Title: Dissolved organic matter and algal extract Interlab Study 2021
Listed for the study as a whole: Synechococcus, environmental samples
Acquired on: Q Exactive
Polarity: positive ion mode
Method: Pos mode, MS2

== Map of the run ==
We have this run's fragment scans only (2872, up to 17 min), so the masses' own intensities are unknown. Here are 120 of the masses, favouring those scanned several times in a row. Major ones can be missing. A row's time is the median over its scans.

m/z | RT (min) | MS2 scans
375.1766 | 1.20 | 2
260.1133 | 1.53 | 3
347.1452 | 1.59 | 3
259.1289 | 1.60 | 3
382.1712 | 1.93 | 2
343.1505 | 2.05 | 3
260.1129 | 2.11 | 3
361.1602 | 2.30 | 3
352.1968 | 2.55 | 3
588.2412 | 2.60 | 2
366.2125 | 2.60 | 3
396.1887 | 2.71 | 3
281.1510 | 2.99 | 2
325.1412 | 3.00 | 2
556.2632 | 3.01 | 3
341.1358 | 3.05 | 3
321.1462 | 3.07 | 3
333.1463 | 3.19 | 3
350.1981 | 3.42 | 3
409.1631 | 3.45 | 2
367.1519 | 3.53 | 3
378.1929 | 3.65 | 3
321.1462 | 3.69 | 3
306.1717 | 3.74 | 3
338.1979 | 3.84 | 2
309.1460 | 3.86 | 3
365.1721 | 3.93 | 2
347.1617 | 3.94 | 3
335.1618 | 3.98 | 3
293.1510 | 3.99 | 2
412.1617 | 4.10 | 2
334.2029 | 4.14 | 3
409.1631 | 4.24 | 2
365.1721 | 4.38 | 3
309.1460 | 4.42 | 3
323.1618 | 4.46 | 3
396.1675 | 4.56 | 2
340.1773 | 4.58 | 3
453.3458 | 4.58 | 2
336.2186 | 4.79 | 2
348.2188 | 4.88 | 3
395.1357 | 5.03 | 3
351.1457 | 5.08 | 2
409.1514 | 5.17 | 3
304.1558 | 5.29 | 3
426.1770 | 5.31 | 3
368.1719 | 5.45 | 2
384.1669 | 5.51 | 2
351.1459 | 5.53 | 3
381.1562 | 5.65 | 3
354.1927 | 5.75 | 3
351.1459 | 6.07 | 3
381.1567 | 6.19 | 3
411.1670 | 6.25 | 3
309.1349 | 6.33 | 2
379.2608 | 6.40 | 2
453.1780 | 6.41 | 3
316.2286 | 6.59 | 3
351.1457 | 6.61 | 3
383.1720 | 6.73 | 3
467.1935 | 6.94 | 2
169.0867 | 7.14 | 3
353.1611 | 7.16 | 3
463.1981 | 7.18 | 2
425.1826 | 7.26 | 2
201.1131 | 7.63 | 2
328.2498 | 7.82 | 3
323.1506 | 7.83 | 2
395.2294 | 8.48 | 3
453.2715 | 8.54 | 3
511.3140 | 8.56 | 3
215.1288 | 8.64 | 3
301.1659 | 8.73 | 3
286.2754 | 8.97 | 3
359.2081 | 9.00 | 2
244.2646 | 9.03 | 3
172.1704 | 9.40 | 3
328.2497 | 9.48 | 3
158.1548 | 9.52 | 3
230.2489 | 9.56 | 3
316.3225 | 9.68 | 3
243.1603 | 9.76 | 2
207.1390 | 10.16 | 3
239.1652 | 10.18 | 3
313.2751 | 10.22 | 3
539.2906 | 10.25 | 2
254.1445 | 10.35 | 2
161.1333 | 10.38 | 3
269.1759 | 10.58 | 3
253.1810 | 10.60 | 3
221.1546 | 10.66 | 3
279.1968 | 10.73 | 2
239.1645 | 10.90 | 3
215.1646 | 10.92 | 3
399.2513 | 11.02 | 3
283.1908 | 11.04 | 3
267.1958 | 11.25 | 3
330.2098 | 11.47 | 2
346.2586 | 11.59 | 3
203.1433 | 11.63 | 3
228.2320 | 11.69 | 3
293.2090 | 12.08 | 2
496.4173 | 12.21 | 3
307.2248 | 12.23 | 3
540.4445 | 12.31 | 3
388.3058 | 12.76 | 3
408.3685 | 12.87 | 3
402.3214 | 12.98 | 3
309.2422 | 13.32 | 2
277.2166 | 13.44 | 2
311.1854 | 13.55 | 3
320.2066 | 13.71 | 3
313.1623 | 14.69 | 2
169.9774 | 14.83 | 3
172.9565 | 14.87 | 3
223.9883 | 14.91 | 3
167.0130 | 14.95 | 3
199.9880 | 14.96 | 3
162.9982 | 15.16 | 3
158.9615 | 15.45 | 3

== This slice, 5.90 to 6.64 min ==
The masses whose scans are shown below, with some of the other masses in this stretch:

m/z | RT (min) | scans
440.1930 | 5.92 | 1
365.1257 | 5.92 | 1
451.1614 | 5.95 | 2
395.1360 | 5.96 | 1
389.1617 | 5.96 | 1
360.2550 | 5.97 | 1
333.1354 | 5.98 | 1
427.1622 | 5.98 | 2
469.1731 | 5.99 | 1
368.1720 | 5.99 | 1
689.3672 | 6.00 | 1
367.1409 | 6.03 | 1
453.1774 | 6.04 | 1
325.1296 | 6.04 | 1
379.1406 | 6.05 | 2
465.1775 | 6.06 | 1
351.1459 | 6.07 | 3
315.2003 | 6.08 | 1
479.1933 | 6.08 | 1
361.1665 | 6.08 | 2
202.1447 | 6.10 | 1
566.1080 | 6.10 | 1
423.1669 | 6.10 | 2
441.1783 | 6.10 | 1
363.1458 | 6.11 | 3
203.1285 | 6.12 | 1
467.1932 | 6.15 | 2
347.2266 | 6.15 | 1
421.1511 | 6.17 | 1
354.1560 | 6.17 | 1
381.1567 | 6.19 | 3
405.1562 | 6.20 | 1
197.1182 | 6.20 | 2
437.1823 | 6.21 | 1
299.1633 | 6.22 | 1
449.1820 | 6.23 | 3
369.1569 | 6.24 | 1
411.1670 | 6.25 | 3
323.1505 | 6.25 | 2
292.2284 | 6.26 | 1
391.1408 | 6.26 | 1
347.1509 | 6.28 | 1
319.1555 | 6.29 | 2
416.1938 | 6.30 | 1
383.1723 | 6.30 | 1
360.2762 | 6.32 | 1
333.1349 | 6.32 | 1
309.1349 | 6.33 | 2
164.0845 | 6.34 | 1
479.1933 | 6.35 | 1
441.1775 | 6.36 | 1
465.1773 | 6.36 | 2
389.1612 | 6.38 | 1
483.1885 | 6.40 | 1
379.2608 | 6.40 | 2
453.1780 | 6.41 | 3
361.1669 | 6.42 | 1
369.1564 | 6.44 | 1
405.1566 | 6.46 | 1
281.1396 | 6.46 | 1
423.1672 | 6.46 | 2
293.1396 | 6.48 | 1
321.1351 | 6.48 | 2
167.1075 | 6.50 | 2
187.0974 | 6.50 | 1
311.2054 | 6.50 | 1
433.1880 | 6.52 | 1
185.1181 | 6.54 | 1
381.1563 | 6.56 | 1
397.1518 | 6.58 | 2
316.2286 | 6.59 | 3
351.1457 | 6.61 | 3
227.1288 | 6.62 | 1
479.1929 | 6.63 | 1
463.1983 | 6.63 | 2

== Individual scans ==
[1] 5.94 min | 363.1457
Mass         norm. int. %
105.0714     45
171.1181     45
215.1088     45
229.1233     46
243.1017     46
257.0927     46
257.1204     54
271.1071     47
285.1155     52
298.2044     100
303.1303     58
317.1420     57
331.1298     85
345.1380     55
Likely formula C19H22O7 ([M+H]+, ion C19H23O7+). (p = 0.92).
Peak formulas, by exact mass: 317.1420 C18H21O5+; 285.1155 C17H17O4+; 257.1204 C16H17O3+; 215.1088 C14H15O2+; 171.1181 C13H15+; 105.0714 C8H9+
Possible structures for C19H22O7 [M+H]+ (probability): Nagilactone C, CC(C)c1oc(=O)cc2c1C(O)C1OC(=O)C3(C)C(O)C4OC4C2(C)C13 (14%); not listed (86%)

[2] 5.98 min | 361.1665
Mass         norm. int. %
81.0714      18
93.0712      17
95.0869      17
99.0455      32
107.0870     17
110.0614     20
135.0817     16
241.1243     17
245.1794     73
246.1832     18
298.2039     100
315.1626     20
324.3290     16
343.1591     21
Likely formula C20H24O6 ([M+H]+, ion C20H25O6+). (p = 0.92).
Peak formulas, by exact mass: 315.1626 C19H23O4+; 241.1243 C16H17O2+; 107.0870 C8H11+; 99.0455 C5H7O2+; 95.0869 C7H11+; 93.0712 C7H9+; 81.0714 C6H9+
Possible structures for C20H24O6 [M+H]+ (probability): Triptolide, CC(C)C12OC1C1OC13C1(C)CCC4=C(COC4=O)C1CC1OC13C2O (10%); not listed (90%)

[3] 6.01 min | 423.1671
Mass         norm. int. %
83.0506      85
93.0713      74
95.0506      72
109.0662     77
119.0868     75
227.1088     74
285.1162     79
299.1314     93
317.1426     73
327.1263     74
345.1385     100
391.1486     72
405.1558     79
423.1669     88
The ion is C21H27O9+. (p = 1.00).
Peak formulas, by exact mass: 423.1669 C21H27O9+ precursor; 327.1263 C19H19O5+; 299.1314 C18H19O4+; 227.1088 C15H15O2+; 119.0868 C9H11+; 109.0662 C7H9O+; 95.0506 C6H7O+; 93.0713 C7H9+; 83.0506 C5H7O+

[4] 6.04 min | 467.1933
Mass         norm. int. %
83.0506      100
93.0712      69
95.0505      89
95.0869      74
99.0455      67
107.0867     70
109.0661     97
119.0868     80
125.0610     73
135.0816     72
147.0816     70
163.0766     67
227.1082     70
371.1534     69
The ion is C23H31O10+. (p = 0.99).
Peak formulas, by exact mass: 371.1534 C21H23O6+; 227.1082 C15H15O2+; 163.0766 C10H11O2+; 147.0816 C10H11O+; 125.0610 C7H9O2+; 119.0868 C9H11+; 109.0661 C7H9O+; 107.0867 C8H11+; 99.0455 C5H7O2+; 95.0869 C7H11+; 95.0505 C6H7O+; 93.0712 C7H9+; 83.0506 C5H7O+

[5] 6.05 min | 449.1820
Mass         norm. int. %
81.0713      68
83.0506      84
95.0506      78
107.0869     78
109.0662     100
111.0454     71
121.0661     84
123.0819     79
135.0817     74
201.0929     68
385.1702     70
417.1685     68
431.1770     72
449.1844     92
Likely formula C23H28O9 ([M+H]+, ion C23H29O9+). (p = 0.83).
Peak formulas, by exact mass: 449.1844 C23H29O9+ precursor; 201.0929 C13H13O2+; 121.0661 C8H9O+; 111.0454 C6H7O2+; 109.0662 C7H9O+; 107.0869 C8H11+; 95.0506 C6H7O+; 83.0506 C5H7O+; 81.0713 C6H9+

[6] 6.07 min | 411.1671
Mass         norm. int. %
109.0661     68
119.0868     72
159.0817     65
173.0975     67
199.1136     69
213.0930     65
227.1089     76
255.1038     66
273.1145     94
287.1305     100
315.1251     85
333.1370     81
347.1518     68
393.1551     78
Likely formula C20H26O9 ([M+H]+, ion C20H27O9+). (p = 0.89).
Peak formulas, by exact mass: 347.1518 C19H23O6+; 333.1370 C18H21O6+; 315.1251 C18H19O5+; 287.1305 C17H19O4+; 273.1145 C16H17O4+; 227.1089 C15H15O2+; 213.0930 C14H13O2+; 199.1136 C14H15O+; 173.0975 C12H13O+; 159.0817 C11H11O+; 119.0868 C9H11+; 109.0661 C7H9O+

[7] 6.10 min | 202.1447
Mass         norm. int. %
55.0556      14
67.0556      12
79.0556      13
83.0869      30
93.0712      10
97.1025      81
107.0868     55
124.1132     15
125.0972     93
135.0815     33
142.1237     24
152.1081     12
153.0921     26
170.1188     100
Likely formula C10H19NO3 ([M+H]+, ion C10H20NO3+). (p = 0.99). Class: Fatty Acyls.
Peak formulas, by exact mass: 170.1188 C9H16NO2+; 153.0921 C9H13O2+; 152.1081 C9H14NO+; 142.1237 C8H16NO+; 125.0972 C8H13O+; 124.1132 C8H14N+; 107.0868 C8H11+; 97.1025 C7H13+; 93.0712 C7H9+; 83.0869 C6H11+; 79.0556 C6H7+; 67.0556 C5H7+; 55.0556 C4H7+
Possible structures for C10H19NO3 [M+H]+ (probability): methyl 9-amino-9-oxononanoate, COC(=O)CCCCCCCC(N)=O (42%); 10-amino-10-oxodecanoic acid, NC(=O)CCCCCCCCC(=O)O (3%); 8-amino-3,6-dimethyl-8-oxooctanoic acid, CC(CCC(C)CC(=O)O)CC(N)=O (3%); not listed (52%)

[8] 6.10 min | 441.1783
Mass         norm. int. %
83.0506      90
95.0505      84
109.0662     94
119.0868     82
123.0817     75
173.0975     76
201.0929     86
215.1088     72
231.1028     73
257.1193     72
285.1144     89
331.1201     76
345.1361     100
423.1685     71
Likely formula C21H28O10 ([M+H]+, ion C21H29O10+). (p = 0.88).
Peak formulas, by exact mass: 423.1685 C21H27O9+; 345.1361 C19H21O6+; 331.1201 C18H19O6+; 257.1193 C16H17O3+; 231.1028 C14H15O3+; 215.1088 C14H15O2+; 201.0929 C13H13O2+; 173.0975 C12H13O+; 119.0868 C9H11+; 109.0662 C7H9O+; 95.0505 C6H7O+; 83.0506 C5H7O+

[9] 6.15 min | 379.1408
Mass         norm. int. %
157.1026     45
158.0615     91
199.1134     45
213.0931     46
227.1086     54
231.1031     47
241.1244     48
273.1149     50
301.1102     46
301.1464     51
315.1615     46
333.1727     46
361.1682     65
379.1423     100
The ion is C19H23O8+. (p = 0.91).
Peak formulas, by exact mass: 379.1423 C19H23O8+ precursor; 301.1464 C18H21O4+; 301.1102 C17H17O5+; 273.1149 C16H17O4+; 241.1244 C16H17O2+; 231.1031 C14H15O3+; 227.1086 C15H15O2+; 213.0931 C14H13O2+; 199.1134 C14H15O+; 157.1026 C12H13+

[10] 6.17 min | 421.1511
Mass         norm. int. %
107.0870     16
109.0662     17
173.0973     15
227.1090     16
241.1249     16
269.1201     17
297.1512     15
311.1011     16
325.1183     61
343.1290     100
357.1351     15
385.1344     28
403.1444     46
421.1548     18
Likely formula C21H24O9 ([M+H]+, ion C21H25O9+). This scan alone may not settle the call. (p = 0.77).
Peak formulas, by exact mass: 421.1548 C21H25O9+ precursor; 297.1512 C19H21O3+; 269.1201 C17H17O3+; 241.1249 C16H17O2+; 227.1090 C15H15O2+; 173.0973 C12H13O+; 109.0662 C7H9O+; 107.0870 C8H11+

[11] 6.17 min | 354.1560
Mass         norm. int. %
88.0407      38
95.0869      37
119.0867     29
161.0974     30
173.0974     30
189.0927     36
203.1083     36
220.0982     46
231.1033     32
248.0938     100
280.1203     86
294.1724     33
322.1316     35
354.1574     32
The ion is C17H24NO7+. (p = 0.90).
Peak formulas, by exact mass: 354.1574 C17H24NO7+ precursor; 322.1316 C16H20NO6+; 280.1203 C14H18NO5+; 248.0938 C13H14NO4+; 231.1033 C14H15O3+; 220.0982 C12H14NO3+; 203.1083 C13H15O2+; 189.0927 C12H13O2+; 173.0974 C12H13O+; 161.0974 C11H13O+; 119.0867 C9H11+; 95.0869 C7H11+; 88.0407 C3H6NO2+

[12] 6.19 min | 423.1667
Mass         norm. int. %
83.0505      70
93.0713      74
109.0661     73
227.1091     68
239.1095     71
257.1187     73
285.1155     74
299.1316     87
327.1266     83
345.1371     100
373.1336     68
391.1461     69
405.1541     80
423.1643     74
The ion is C21H27O9+. (p = 1.00).
Peak formulas, by exact mass: 423.1643 C21H27O9+ precursor; 345.1371 C19H21O6+; 327.1266 C19H19O5+; 285.1155 C17H17O4+; 257.1187 C16H17O3+; 239.1095 C16H15O2+; 227.1091 C15H15O2+; 109.0661 C7H9O+; 93.0713 C7H9+; 83.0505 C5H7O+

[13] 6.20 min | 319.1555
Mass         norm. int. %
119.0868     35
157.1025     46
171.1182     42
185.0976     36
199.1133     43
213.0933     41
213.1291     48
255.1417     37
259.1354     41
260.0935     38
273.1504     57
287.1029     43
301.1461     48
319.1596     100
The ion is C18H23O5+. (p = 1.00).
Peak formulas, by exact mass: 319.1596 C18H23O5+ precursor; 301.1461 C18H21O4+; 273.1504 C17H21O3+; 259.1354 C16H19O3+; 213.1291 C15H17O+; 213.0933 C14H13O2+; 199.1133 C14H15O+; 185.0976 C13H13O+; 171.1182 C13H15+; 157.1025 C12H13+; 119.0868 C9H11+

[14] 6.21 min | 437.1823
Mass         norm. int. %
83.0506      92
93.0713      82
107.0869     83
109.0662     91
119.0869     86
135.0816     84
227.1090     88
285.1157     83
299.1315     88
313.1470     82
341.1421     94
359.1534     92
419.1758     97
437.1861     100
Likely formula C22H28O9 ([M+H]+, ion C22H29O9+). (p = 0.83).
Peak formulas, by exact mass: 437.1861 C22H29O9+ precursor; 359.1534 C20H23O6+; 341.1421 C20H21O5+; 313.1470 C19H21O4+; 299.1315 C18H19O4+; 285.1157 C17H17O4+; 227.1090 C15H15O2+; 119.0869 C9H11+; 109.0662 C7H9O+; 107.0869 C8H11+; 93.0713 C7H9+; 83.0506 C5H7O+

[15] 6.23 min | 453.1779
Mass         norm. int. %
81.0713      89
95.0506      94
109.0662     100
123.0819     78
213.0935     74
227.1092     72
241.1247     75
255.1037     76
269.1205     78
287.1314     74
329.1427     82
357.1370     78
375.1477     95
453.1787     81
Likely formula C22H28O10 ([M+H]+, ion C22H29O10+). (p = 0.94).
Peak formulas, by exact mass: 453.1787 C22H29O10+ precursor; 375.1477 C20H23O7+; 357.1370 C20H21O6+; 269.1205 C17H17O3+; 255.1037 C16H15O3+; 241.1247 C16H17O2+; 227.1092 C15H15O2+; 213.0935 C14H13O2+; 109.0662 C7H9O+; 95.0506 C6H7O+; 81.0713 C6H9+

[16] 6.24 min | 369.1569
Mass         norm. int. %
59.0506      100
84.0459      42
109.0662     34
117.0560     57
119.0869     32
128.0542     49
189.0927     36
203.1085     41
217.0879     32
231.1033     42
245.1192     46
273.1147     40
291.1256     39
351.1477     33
Likely formula C18H24O8 ([M+H]+, ion C18H25O8+). (p = 0.92).
Peak formulas, by exact mass: 351.1477 C18H23O7+; 291.1256 C16H19O5+; 273.1147 C16H17O4+; 245.1192 C15H17O3+; 231.1033 C14H15O3+; 217.0879 C13H13O3+; 203.1085 C13H15O2+; 189.0927 C12H13O2+; 119.0869 C9H11+; 117.0560 C5H9O3+; 109.0662 C7H9O+; 59.0506 C3H7O+

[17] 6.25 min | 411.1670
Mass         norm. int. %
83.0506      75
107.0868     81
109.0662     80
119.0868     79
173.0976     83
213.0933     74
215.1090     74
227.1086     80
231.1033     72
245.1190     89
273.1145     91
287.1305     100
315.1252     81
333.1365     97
Likely formula C20H26O9 ([M+H]+, ion C20H27O9+). (p = 0.95).
Peak formulas, by exact mass: 333.1365 C18H21O6+; 315.1252 C18H19O5+; 287.1305 C17H19O4+; 273.1145 C16H17O4+; 245.1190 C15H17O3+; 231.1033 C14H15O3+; 227.1086 C15H15O2+; 215.1090 C14H15O2+; 213.0933 C14H13O2+; 173.0976 C12H13O+; 119.0868 C9H11+; 109.0662 C7H9O+; 107.0868 C8H11+; 83.0506 C5H7O+

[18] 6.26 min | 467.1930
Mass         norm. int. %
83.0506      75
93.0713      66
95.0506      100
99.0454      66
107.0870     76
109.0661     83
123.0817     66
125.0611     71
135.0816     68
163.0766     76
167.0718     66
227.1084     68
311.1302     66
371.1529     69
The ion is C23H31O10+. (p = 0.99).
Peak formulas, by exact mass: 371.1529 C21H23O6+; 227.1084 C15H15O2+; 167.0718 C9H11O3+; 163.0766 C10H11O2+; 125.0611 C7H9O2+; 109.0661 C7H9O+; 107.0870 C8H11+; 99.0454 C5H7O2+; 95.0506 C6H7O+; 93.0713 C7H9+; 83.0506 C5H7O+

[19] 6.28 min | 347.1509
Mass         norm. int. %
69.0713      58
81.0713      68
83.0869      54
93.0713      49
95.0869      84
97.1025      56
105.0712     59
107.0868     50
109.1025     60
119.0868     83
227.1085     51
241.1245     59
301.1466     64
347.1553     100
The ion is C19H23O6+. Possibly formed in the source. (p = 1.00).
Peak formulas, by exact mass: 347.1553 C19H23O6+ precursor; 301.1466 C18H21O4+; 241.1245 C16H17O2+; 227.1085 C15H15O2+; 119.0868 C9H11+; 109.1025 C8H13+; 107.0868 C8H11+; 105.0712 C8H9+; 97.1025 C7H13+; 95.0869 C7H11+; 93.0713 C7H9+; 83.0869 C6H11+; 81.0713 C6H9+; 69.0713 C5H9+

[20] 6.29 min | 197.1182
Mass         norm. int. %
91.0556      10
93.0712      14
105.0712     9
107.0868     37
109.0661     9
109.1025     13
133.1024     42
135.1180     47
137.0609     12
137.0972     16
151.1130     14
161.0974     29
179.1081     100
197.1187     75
Level 2: Loliolide | C11H16O3 | [M+H]+ | CC1(C)CC(O)CC2(C)OC(=O)C=C12 Isomers are not excluded. (Organoheterocyclic compounds / Benzofurans).
Peak formulas, by exact mass: 197.1187 C11H17O3+ precursor; 179.1081 C11H15O2+; 161.0974 C11H13O+; 151.1130 C10H15O+; 137.0972 C9H13O+; 137.0609 C8H9O2+; 135.1180 C10H15+; 109.1025 C8H13+; 109.0661 C7H9O+; 107.0868 C8H11+; 105.0712 C8H9+; 93.0712 C7H9+; 91.0556 C7H7+

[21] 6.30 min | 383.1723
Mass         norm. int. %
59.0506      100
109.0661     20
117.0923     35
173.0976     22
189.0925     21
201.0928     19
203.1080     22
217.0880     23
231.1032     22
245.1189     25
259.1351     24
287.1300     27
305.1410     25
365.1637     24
Likely formula C19H26O8 ([M+H]+, ion C19H27O8+). (p = 0.88).
Peak formulas, by exact mass: 365.1637 C19H25O7+; 305.1410 C17H21O5+; 287.1300 C17H19O4+; 259.1351 C16H19O3+; 245.1189 C15H17O3+; 231.1032 C14H15O3+; 217.0880 C13H13O3+; 203.1080 C13H15O2+; 201.0928 C13H13O2+; 189.0925 C12H13O2+; 173.0976 C12H13O+; 117.0923 C6H13O2+; 109.0661 C7H9O+; 59.0506 C3H7O+

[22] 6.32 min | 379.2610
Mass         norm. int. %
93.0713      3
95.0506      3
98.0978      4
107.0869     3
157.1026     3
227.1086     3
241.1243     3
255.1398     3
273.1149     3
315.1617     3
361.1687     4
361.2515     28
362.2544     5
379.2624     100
Ion formula probably C21H35N2O4+. (p = 0.53).
Peak formulas, by exact mass: 379.2624 C21H35N2O4+ precursor; 361.2515 C21H33N2O3+; 157.1026 C12H13+; 107.0869 C8H11+; 98.0978 C6H12N+; 95.0506 C6H7O+; 93.0713 C7H9+

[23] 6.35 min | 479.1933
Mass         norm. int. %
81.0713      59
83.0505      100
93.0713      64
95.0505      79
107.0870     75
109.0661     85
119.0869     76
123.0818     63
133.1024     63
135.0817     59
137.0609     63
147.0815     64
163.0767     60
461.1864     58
Likely formula C24H30O10 ([M+H]+, ion C24H31O10+). (p = 0.90).
Peak formulas, by exact mass: 461.1864 C24H29O9+; 163.0767 C10H11O2+; 147.0815 C10H11O+; 137.0609 C8H9O2+; 119.0869 C9H11+; 109.0661 C7H9O+; 107.0870 C8H11+; 95.0505 C6H7O+; 93.0713 C7H9+; 83.0505 C5H7O+; 81.0713 C6H9+

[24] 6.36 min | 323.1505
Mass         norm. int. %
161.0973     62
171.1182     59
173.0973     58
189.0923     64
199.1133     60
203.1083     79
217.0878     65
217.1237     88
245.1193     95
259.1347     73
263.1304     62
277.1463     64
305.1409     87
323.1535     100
Likely formula C17H22O6 ([M+H]+, ion C17H23O6+). (p = 0.89).
Peak formulas, by exact mass: 323.1535 C17H23O6+ precursor; 305.1409 C17H21O5+; 277.1463 C16H21O4+; 263.1304 C15H19O4+; 259.1347 C16H19O3+; 245.1193 C15H17O3+; 217.1237 C14H17O2+; 217.0878 C13H13O3+; 203.1083 C13H15O2+; 199.1133 C14H15O+; 189.0923 C12H13O2+; 173.0973 C12H13O+; 171.1182 C13H15+; 161.0973 C11H13O+

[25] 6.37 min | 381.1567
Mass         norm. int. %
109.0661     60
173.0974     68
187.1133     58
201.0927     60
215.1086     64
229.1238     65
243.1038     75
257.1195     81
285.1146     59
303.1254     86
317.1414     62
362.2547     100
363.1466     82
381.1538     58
Ion formula probably C19H25O8+. (p = 0.81).
Peak formulas, by exact mass: 381.1538 C19H25O8+ precursor; 363.1466 C19H23O7+; 317.1414 C18H21O5+; 303.1254 C17H19O5+; 285.1146 C17H17O4+; 257.1195 C16H17O3+; 243.1038 C15H15O3+; 229.1238 C15H17O2+; 215.1086 C14H15O2+; 201.0927 C13H13O2+; 187.1133 C13H15O+; 173.0974 C12H13O+; 109.0661 C7H9O+

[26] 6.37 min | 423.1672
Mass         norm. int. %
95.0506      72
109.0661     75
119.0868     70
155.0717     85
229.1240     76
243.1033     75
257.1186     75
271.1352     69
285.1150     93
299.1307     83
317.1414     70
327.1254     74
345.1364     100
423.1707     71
The ion is C21H27O9+. (p = 1.00).
Peak formulas, by exact mass: 423.1707 C21H27O9+ precursor; 345.1364 C19H21O6+; 327.1254 C19H19O5+; 317.1414 C18H21O5+; 299.1307 C18H19O4+; 285.1150 C17H17O4+; 271.1352 C17H19O3+; 257.1186 C16H17O3+; 243.1033 C15H15O3+; 229.1240 C15H17O2+; 155.0717 C8H11O3+; 119.0868 C9H11+; 109.0661 C7H9O+; 95.0506 C6H7O+

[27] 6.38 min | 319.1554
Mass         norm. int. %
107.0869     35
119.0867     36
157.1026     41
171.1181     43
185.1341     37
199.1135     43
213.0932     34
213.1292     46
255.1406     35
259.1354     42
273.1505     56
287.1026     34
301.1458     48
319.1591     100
Likely formula C18H22O5 ([M+H]+, ion C18H23O5+). (p = 0.84).
Peak formulas, by exact mass: 319.1591 C18H23O5+ precursor; 301.1458 C18H21O4+; 273.1505 C17H21O3+; 259.1354 C16H19O3+; 255.1406 C17H19O2+; 213.1292 C15H17O+; 213.0932 C14H13O2+; 199.1135 C14H15O+; 185.1341 C14H17+; 171.1181 C13H15+; 157.1026 C12H13+; 119.0867 C9H11+; 107.0869 C8H11+

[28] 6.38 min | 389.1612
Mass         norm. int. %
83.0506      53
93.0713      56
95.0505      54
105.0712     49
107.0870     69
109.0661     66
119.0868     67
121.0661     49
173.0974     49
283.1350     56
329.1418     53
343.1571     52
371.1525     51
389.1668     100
The ion is C21H25O7+. (p = 1.00).
Peak formulas, by exact mass: 389.1668 C21H25O7+ precursor; 371.1525 C21H23O6+; 343.1571 C20H23O5+; 329.1418 C19H21O5+; 283.1350 C18H19O3+; 173.0974 C12H13O+; 121.0661 C8H9O+; 119.0868 C9H11+; 109.0661 C7H9O+; 107.0870 C8H11+; 105.0712 C8H9+; 95.0505 C6H7O+; 93.0713 C7H9+; 83.0506 C5H7O+

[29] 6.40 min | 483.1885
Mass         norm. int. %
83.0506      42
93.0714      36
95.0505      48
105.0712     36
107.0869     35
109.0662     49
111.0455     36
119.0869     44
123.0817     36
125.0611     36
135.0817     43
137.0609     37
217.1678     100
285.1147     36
The ion is C23H31O11+. This ion alone may not settle the call. (p = 0.94).
Peak formulas, by exact mass: 285.1147 C17H17O4+; 137.0609 C8H9O2+; 125.0611 C7H9O2+; 119.0869 C9H11+; 111.0455 C6H7O2+; 109.0662 C7H9O+; 107.0869 C8H11+; 105.0712 C8H9+; 95.0505 C6H7O+; 93.0714 C7H9+; 83.0506 C5H7O+

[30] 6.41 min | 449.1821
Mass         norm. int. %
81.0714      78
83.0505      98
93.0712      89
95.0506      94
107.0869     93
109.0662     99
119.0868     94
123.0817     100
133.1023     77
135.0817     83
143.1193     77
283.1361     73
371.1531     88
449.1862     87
Likely formula C23H28O9 ([M+H]+, ion C23H29O9+). (p = 0.83).
Peak formulas, by exact mass: 449.1862 C23H29O9+ precursor; 371.1531 C21H23O6+; 283.1361 C18H19O3+; 119.0868 C9H11+; 109.0662 C7H9O+; 107.0869 C8H11+; 95.0506 C6H7O+; 93.0712 C7H9+; 83.0505 C5H7O+; 81.0714 C6H9+

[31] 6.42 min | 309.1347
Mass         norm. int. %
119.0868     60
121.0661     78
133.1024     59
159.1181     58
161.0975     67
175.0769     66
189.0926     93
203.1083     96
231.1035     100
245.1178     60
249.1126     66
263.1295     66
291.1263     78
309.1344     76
Likely formula C16H20O6 ([M+H]+, ion C16H21O6+). (p = 0.82).
Peak formulas, by exact mass: 309.1344 C16H21O6+ precursor; 291.1263 C16H19O5+; 263.1295 C15H19O4+; 231.1035 C14H15O3+; 203.1083 C13H15O2+; 189.0926 C12H13O2+; 175.0769 C11H11O2+; 161.0975 C11H13O+; 159.1181 C12H15+; 121.0661 C8H9O+; 119.0868 C9H11+

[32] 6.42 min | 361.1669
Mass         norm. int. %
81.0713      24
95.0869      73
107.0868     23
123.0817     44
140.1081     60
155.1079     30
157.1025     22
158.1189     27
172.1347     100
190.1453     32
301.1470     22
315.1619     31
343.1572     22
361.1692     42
Likely formula C20H24O6 ([M+H]+, ion C20H25O6+). (p = 0.87).
Peak formulas, by exact mass: 361.1692 C20H25O6+ precursor; 343.1572 C20H23O5+; 315.1619 C19H23O4+; 301.1470 C18H21O4+; 157.1025 C12H13+; 155.1079 C9H15O2+; 107.0868 C8H11+; 95.0869 C7H11+; 81.0713 C6H9+

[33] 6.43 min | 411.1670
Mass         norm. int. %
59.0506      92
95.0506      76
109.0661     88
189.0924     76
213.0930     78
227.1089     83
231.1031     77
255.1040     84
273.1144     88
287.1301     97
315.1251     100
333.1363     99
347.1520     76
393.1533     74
Likely formula C20H26O9 ([M+H]+, ion C20H27O9+). (p = 0.95).
Peak formulas, by exact mass: 347.1520 C19H23O6+; 333.1363 C18H21O6+; 315.1251 C18H19O5+; 287.1301 C17H19O4+; 273.1144 C16H17O4+; 231.1031 C14H15O3+; 227.1089 C15H15O2+; 213.0930 C14H13O2+; 189.0924 C12H13O2+; 109.0661 C7H9O+; 95.0506 C6H7O+; 59.0506 C3H7O+

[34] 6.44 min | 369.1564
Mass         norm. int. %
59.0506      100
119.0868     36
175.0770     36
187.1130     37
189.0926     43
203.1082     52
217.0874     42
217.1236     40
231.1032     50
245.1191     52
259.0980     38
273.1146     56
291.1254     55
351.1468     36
Likely formula C18H24O8 ([M+H]+, ion C18H25O8+). (p = 0.92).
Peak formulas, by exact mass: 351.1468 C18H23O7+; 291.1254 C16H19O5+; 273.1146 C16H17O4+; 259.0980 C15H15O4+; 245.1191 C15H17O3+; 231.1032 C14H15O3+; 217.1236 C14H17O2+; 217.0874 C13H13O3+; 203.1082 C13H15O2+; 189.0926 C12H13O2+; 187.1130 C13H15O+; 175.0770 C11H11O2+; 119.0868 C9H11+; 59.0506 C3H7O+

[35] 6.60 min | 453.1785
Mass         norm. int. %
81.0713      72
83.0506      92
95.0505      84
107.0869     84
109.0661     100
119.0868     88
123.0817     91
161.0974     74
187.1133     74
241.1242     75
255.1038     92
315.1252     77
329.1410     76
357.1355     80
The ion is C22H29O10+. (p = 0.98).
Peak formulas, by exact mass: 357.1355 C20H21O6+; 329.1410 C19H21O5+; 315.1252 C18H19O5+; 255.1038 C16H15O3+; 241.1242 C16H17O2+; 187.1133 C13H15O+; 161.0974 C11H13O+; 119.0868 C9H11+; 109.0661 C7H9O+; 107.0869 C8H11+; 95.0505 C6H7O+; 83.0506 C5H7O+; 81.0713 C6H9+

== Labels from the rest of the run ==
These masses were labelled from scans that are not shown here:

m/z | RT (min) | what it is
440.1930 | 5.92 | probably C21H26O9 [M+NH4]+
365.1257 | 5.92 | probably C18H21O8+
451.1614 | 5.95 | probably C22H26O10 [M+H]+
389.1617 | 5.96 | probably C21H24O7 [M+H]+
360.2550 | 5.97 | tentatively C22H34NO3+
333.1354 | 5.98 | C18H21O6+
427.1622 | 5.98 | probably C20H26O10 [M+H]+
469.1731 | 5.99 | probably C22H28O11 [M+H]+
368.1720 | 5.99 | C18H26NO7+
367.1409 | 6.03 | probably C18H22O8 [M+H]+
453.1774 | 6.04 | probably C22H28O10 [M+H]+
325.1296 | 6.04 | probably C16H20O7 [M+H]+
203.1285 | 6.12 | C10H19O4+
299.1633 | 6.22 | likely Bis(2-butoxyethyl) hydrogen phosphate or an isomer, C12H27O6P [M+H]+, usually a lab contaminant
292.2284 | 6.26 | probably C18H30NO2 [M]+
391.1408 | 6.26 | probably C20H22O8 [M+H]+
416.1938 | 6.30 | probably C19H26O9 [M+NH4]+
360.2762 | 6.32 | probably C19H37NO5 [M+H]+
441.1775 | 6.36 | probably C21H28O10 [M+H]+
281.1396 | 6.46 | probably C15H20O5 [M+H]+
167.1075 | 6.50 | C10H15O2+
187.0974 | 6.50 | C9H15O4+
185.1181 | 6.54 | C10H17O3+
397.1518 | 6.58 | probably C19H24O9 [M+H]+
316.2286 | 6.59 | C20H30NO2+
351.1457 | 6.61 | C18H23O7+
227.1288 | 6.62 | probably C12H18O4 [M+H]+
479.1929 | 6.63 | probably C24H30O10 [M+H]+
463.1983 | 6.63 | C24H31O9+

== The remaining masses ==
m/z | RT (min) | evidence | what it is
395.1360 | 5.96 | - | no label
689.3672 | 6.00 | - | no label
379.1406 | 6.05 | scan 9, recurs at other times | C19H23O8+ (perhaps background, or a peak's tail)
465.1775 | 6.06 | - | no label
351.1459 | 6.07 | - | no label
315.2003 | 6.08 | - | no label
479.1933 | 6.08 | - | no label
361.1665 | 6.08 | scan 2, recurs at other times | probably C20H24O6 [M+H]+ (perhaps background, or a peak's tail)
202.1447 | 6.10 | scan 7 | probably C10H19NO3 [M+H]+
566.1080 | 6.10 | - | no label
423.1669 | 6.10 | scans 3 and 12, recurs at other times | C21H27O9+ (perhaps background, or a peak's tail)
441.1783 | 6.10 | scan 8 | probably C21H28O10 [M+H]+
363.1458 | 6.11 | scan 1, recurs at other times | probably C19H22O7 [M+H]+ (perhaps background, or a peak's tail)
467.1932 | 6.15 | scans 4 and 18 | C23H31O10+
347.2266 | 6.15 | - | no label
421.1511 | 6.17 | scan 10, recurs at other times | probably C21H24O9 [M+H]+ (perhaps background, or a peak's tail)
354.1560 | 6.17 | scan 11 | C17H24NO7+
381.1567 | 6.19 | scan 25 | tentatively C19H25O8+
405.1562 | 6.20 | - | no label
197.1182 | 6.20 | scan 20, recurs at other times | putatively Loliolide, C11H16O3 [M+H]+ (perhaps background, or a peak's tail)
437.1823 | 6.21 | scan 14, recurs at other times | probably C22H28O9 [M+H]+ (perhaps background, or a peak's tail)
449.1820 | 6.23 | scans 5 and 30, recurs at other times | probably C23H28O9 [M+H]+ (perhaps background, or a peak's tail)
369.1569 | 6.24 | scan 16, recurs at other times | probably C18H24O8 [M+H]+ (perhaps background, or a peak's tail)
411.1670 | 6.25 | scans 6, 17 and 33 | probably C20H26O9 [M+H]+
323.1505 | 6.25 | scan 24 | probably C17H22O6 [M+H]+
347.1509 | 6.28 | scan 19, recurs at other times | C19H23O6+ (perhaps background, or a peak's tail)
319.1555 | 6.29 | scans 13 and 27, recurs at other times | probably C18H22O5 [M+H]+ (perhaps background, or a peak's tail)
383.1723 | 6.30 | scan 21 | probably C19H26O8 [M+H]+
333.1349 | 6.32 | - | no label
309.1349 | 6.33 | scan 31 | probably C16H20O6 [M+H]+
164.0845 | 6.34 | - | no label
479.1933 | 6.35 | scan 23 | probably C24H30O10 [M+H]+
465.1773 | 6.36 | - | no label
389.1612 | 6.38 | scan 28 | C21H25O7+
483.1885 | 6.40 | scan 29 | probably C23H31O11+
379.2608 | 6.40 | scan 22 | tentatively C21H35N2O4+
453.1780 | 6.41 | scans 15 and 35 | probably C22H28O10 [M+H]+
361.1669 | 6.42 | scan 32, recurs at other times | probably C20H24O6 [M+H]+ (perhaps background, or a peak's tail)
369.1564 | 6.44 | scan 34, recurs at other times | probably C18H24O8 [M+H]+ (perhaps background, or a peak's tail)
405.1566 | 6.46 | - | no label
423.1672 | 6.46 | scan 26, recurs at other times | C21H27O9+ (perhaps background, or a peak's tail)
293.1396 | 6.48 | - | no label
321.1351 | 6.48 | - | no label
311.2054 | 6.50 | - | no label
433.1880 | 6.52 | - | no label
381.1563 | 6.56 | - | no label